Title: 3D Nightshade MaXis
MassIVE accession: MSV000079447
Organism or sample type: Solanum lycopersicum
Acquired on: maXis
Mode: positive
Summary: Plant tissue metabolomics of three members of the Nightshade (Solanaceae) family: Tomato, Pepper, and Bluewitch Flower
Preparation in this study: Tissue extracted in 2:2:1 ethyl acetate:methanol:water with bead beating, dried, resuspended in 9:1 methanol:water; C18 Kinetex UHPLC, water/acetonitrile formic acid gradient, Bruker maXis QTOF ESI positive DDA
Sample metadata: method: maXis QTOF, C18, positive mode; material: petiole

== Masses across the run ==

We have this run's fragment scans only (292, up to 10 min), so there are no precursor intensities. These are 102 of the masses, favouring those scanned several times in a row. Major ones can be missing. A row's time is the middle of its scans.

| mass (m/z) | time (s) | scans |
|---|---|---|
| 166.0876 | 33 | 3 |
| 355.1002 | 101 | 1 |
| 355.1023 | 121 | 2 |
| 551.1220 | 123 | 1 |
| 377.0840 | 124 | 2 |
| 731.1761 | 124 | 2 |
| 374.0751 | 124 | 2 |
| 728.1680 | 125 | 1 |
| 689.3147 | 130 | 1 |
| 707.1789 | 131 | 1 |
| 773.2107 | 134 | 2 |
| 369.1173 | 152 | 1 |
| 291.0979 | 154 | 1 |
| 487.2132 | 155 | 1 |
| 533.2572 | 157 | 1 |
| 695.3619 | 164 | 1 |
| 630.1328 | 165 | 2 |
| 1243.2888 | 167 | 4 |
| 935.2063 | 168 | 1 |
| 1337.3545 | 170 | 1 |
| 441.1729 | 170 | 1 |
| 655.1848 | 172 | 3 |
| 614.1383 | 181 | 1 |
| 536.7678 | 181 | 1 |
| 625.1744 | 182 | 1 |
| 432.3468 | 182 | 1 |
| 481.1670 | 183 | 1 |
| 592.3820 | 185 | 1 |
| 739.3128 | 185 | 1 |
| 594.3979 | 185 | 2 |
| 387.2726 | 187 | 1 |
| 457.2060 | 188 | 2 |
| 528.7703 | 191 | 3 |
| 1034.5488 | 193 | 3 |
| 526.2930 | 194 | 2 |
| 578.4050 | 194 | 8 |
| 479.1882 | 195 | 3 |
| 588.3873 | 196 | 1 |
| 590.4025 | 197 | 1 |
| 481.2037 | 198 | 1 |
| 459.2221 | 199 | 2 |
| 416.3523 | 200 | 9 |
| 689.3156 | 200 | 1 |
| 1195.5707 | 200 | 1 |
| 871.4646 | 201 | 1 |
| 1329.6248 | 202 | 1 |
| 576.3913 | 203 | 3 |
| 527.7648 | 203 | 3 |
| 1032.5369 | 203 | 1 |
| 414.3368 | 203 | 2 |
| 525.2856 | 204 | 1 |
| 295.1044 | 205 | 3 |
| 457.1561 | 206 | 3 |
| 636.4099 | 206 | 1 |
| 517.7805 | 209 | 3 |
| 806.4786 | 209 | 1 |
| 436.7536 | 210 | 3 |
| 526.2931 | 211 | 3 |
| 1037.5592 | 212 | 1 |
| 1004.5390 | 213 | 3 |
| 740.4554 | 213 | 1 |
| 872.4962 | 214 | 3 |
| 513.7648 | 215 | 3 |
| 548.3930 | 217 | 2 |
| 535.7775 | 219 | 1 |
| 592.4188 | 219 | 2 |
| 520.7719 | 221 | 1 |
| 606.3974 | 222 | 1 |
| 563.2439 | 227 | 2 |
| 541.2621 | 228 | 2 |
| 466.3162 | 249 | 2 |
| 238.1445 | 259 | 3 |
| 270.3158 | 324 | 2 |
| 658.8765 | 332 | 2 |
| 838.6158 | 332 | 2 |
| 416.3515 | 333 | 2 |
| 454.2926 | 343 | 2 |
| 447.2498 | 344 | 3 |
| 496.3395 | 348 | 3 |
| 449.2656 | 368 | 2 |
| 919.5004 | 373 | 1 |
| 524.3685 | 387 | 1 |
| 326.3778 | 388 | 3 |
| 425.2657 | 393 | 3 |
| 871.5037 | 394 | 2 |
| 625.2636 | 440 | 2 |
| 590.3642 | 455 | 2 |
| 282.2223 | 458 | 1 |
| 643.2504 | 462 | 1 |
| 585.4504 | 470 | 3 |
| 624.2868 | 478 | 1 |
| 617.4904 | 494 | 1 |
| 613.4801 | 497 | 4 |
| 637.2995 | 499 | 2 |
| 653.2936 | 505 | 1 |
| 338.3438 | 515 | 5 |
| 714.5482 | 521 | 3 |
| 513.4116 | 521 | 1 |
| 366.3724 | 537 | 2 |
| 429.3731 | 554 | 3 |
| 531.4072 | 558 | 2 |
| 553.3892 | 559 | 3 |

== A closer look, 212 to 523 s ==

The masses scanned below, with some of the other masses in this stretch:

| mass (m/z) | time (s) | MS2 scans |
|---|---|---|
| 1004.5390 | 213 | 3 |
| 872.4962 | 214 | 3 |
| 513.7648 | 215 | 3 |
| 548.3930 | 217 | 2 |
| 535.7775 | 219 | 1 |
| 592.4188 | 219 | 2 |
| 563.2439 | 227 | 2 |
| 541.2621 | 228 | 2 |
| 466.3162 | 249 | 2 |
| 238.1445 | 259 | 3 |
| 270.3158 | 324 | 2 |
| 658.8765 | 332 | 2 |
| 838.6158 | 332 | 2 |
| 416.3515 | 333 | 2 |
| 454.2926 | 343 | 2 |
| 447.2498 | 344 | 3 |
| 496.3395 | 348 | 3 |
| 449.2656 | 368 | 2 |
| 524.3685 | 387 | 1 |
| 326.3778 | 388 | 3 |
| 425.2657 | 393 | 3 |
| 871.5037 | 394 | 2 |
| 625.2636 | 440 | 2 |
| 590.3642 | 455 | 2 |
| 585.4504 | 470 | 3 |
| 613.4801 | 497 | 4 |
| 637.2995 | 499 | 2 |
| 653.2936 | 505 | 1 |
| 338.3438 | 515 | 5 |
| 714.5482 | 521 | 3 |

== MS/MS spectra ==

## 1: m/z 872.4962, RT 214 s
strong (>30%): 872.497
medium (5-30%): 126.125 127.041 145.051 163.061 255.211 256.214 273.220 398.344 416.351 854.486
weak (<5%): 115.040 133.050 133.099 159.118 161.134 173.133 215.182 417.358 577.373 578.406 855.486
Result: C44H74NO16+; most likely C44H73NO16 as [M+H]+. No structure assigned. Likely class: Steroids and steroid derivatives.
Annotated peaks: 115.040: C5H7O3+; 127.041: C6H7O3+; 133.050: C5H9O4+; 145.051: C6H9O4+; 159.118: C12H15+; 161.134: C12H17+; 163.061: C6H11O5+; 173.133: C13H17+; 215.182: C16H23+; 255.211: C19H27+; 273.220: C19H29O+; 398.344: C27H44NO+; 577.373: C33H53O8+; 578.406: C33H56NO7+; 854.486: C44H72NO15+; 872.497: C44H74NO16+ precursor
Structure candidates for C44H73NO16 [M+H]+, most likely first: CC1CCC2(NC1)OC1CC3C4CCC5CC(OC6OC(CO)C(OC7OC(CO)C(O)C(O)C7OC7OCC(O)C(O)C7O)C(O)C6O)CCC5(C)C4CCC3(C)C1C2C, p=0.08; CC1CCC2(NC1)OC1CC3C4CCC5CC(OC6OC(CO)C(O)C(OC7OCC(O)C(O)C7O)C6OC6OC(CO)C(O)C(O)C6O)CCC5(C)C4CCC3(C)C1C2C (in silico), p=0.05; not listed, p=0.87

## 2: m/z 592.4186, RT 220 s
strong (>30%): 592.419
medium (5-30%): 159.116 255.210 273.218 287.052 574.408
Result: C34H58NO7+; most likely C34H57NO7 as [M+H]+. No structure assigned. This scan alone may not settle the call.
Annotated peaks: 255.210: C19H27+; 574.408: C34H56NO6+; 592.419: C34H58NO7+ precursor
Structure candidates for C34H57NO7 [M+H]+, most likely first: CC1CCC2(OC3CC4C5CCC6CC(OC7OC(CO)C(O)C(O)C7O)CCC6(C)C5CCC4(C)C3C2C)N(C)C1 (in silico), p=0.15; not listed, p=0.85

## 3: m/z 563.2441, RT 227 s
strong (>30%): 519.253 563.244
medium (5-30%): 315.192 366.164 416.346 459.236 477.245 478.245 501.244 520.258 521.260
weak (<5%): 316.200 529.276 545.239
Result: C27H40NaO11+; most likely C27H40O11 as [M+Na]+. No structure assigned.

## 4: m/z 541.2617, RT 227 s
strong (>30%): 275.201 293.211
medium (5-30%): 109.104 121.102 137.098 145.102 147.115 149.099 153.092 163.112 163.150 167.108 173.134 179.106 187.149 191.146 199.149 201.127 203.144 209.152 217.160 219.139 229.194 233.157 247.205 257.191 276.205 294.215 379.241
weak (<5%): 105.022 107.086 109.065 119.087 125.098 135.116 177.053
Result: Elutes with scan 3, and together they fit one molecule, C27H40O11, as [M+Na]+ there and [M+H]+ here. That would make the ion C27H41O11+.
Annotated peaks: 107.086: C8H11+; 109.065: C7H9O+; 109.104: C8H13+; 119.087: C9H11+; 121.102: C9H13+; 125.098: C8H13O+; 135.116: C10H15+; 137.098: C9H13O+; 145.102: C11H13+; 149.099: C10H13O+; 153.092: C9H13O2+; 163.112: C11H15O+; 163.150: C12H19+; 167.108: C10H15O2+; 173.134: C13H17+; 179.106: C11H15O2+; 187.149: C14H19+; 191.146: C13H19O+; 199.149: C15H19+; 201.127: C14H17O+; 203.144: C14H19O+; 217.160: C15H21O+; 219.139: C14H19O2+; 229.194: C17H25+; 233.157: C15H21O2+; 247.205: C17H27O+; 257.191: C18H25O+; 275.201: C18H27O2+; 293.211: C18H29O3+

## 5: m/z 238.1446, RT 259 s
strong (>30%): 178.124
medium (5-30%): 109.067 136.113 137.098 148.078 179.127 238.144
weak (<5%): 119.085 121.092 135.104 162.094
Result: C13H20NO3+; most likely C13H19NO3 as [M+H]+. No structure assigned.
Annotated peaks: 109.067: C7H9O+; 136.113: C9H14N+; 137.098: C9H13O+; 148.078: C9H10NO+; 178.124: C11H16NO+; 238.144: C13H20NO3+ precursor

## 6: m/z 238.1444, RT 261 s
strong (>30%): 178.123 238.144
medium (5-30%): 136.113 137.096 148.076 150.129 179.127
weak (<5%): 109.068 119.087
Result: C13H20NO3+; most likely C13H19NO3 as [M+H]+. No structure assigned.
Annotated peaks: 119.087: C9H11+; 136.113: C9H14N+; 137.096: C9H13O+; 148.076: C9H10NO+; 150.129: C10H16N+; 178.123: C11H16NO+; 238.144: C13H20NO3+ precursor

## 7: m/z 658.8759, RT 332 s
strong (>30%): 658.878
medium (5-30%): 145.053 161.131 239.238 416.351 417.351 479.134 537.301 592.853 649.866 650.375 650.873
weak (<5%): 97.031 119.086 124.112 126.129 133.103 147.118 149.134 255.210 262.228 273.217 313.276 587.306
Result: By mass alone: 149.134 C11H17+, 126.129 C8H16N+, 97.031 C5H5O2+. No formula scored well. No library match.

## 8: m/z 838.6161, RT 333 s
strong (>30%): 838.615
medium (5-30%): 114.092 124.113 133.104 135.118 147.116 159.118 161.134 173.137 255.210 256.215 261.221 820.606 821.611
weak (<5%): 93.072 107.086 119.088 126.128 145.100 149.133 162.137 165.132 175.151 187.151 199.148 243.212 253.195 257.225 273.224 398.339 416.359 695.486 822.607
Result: Mass differences fit H2O to 820.606. By mass alone: 135.118 C10H15+, 126.128 C8H16N+, 124.113 C8H14N+, 93.072 C7H9+. No formula scored well. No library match.

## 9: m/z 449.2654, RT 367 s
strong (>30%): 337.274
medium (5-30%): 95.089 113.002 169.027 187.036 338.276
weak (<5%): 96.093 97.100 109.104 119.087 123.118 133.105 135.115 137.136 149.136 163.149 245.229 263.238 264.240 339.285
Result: [M+H]+ of C22H41O7P; a weak lead is CCCCCC=CCC=CCCCCCCCC(=O)OCC(O)COP(=O)(O)OC or something close to it. Likely class: Glycerophospholipids.
Annotated peaks: 113.002: CH6O4P+; 163.149: C12H19+; 169.027: C4H10O5P+; 187.036: C4H12O6P+; 245.229: C18H29+; 263.238: C18H31O+; 337.274: C21H37O3+

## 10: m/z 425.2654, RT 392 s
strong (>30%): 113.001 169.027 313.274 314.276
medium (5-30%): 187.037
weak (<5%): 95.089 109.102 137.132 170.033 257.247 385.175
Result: [M+H]+ of C20H41O7P; a weak lead is CCCCCCCCCCCCCCCC(=O)OCC(O)COP(=O)(O)OC or something close to it. Likely class: Glycerophospholipids.
Annotated peaks: 109.102: C8H13+; 113.001: CH6O4P+; 169.027: C4H10O5P+; 187.037: C4H12O6P+; 313.274: C19H37O3+

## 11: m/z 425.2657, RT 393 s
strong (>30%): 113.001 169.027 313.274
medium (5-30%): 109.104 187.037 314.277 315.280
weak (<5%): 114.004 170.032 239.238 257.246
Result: [M+H]+ of C20H41O7P; a weak lead is CCCCCCCCCCCCCCCC(=O)OCC(O)COP(=O)(O)OC or something close to it. Likely class: Glycerophospholipids.
Annotated peaks: 109.104: C8H13+; 113.001: CH6O4P+; 169.027: C4H10O5P+; 187.037: C4H12O6P+; 239.238: C16H31O+; 257.246: C16H33O2+; 313.274: C19H37O3+

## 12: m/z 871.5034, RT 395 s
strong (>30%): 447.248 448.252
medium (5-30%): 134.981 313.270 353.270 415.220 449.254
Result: Comes out with scan 10, and the two masses fit one molecule, C20H41O7P, as [M+H]+ there and [2M+Na]+ here. So this ion is probably C40H82NaO14P2+.
Annotated peaks: 134.981: CH5NaO4P+

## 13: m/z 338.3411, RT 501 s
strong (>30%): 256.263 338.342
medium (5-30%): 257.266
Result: Likely N-cyclohexylhexadecanamide, CCCCCCCCCCCCCCCC(=O)NC1CCCCC1 or a close isomer (C22H43NO, [M+H]+).
Annotated peaks: 256.263: C16H34NO+; 338.342: C22H44NO+ precursor

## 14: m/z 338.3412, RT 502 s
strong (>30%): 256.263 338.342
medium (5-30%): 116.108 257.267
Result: Likely N-cyclohexylhexadecanamide, CCCCCCCCCCCCCCCC(=O)NC1CCCCC1 or a close isomer (C22H43NO, [M+H]+).
Annotated peaks: 116.108: C6H14NO+; 256.263: C16H34NO+; 338.342: C22H44NO+ precursor

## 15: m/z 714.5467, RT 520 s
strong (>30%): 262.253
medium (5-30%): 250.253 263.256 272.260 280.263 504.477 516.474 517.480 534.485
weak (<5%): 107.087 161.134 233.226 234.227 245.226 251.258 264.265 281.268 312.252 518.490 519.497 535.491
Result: Tentatively the lipid HexCer 34:2;O3 (C40H75NO9, [M+H]+).
Annotated peaks: 233.226: C17H29+; 245.226: C18H29+; 250.253: C17H32N+; 262.253: C18H32N+; 272.260: C16H34NO2+; 280.263: C18H34NO+; 504.477: C33H62NO2+

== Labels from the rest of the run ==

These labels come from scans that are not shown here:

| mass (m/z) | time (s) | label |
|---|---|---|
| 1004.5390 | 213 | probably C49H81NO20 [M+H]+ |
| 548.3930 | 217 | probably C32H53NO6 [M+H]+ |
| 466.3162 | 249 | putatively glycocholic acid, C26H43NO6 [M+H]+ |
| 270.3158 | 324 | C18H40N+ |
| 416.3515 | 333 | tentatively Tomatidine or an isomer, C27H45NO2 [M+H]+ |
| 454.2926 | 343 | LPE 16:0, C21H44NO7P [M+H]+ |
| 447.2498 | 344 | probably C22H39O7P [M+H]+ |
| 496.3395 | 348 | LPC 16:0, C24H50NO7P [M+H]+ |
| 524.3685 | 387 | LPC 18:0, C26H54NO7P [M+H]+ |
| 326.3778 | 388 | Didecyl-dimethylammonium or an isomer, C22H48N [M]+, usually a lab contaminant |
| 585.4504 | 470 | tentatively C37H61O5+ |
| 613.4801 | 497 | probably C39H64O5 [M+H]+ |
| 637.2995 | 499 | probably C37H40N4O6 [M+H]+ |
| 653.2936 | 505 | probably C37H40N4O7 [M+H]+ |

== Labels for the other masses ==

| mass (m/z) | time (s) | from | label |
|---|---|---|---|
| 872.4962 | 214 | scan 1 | probably C44H73NO16 [M+H]+ |
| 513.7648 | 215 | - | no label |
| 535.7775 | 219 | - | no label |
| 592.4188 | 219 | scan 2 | probably C34H57NO7 [M+H]+ |
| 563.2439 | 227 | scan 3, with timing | probably [M+Na]+ of the molecule that gives 541.2621 (C27H40O11) |
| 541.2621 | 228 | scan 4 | probably C27H40O11 [M+H]+ |
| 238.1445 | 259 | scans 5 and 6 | probably C13H19NO3 [M+H]+ |
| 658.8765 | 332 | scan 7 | no label |
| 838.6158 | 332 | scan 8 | no label |
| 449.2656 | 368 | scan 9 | tentatively CCCCCC=CCC=CCCCCCCCC(=O)OCC(O)COP(=O)(O)OC or an isomer, C22H41O7P [M+H]+ |
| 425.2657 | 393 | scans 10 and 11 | tentatively CCCCCCCCCCCCCCCC(=O)OCC(O)COP(=O)(O)OC or an isomer, C20H41O7P [M+H]+ |
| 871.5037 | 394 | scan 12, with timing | probably [2M+Na]+ of the molecule that gives 425.2657 (tentatively CCCCCCCCCCCCCCCC(=O)OCC(O)COP(=O)(O)OC or an isomer) |
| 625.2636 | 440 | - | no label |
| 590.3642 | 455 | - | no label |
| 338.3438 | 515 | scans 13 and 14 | likely N-cyclohexylhexadecanamide or an isomer, C22H43NO [M+H]+, usually a lab contaminant |
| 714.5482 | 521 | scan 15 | tentatively HexCer 34:2;O3, C40H75NO9 [M+H]+ |

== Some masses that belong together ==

- At 228 s, 2 masses probably come from one molecule, C27H40O11: 541.2621 [M+H]+ and 563.2439 [M+Na]+.
- At 393 s, 2 masses probably come from one molecule, tentatively CCCCCCCCCCCCCCCC(=O)OCC(O)COP(=O)(O)OC or an isomer (C20H41O7P): 425.2657 [M+H]+ and 871.5037 [2M+Na]+.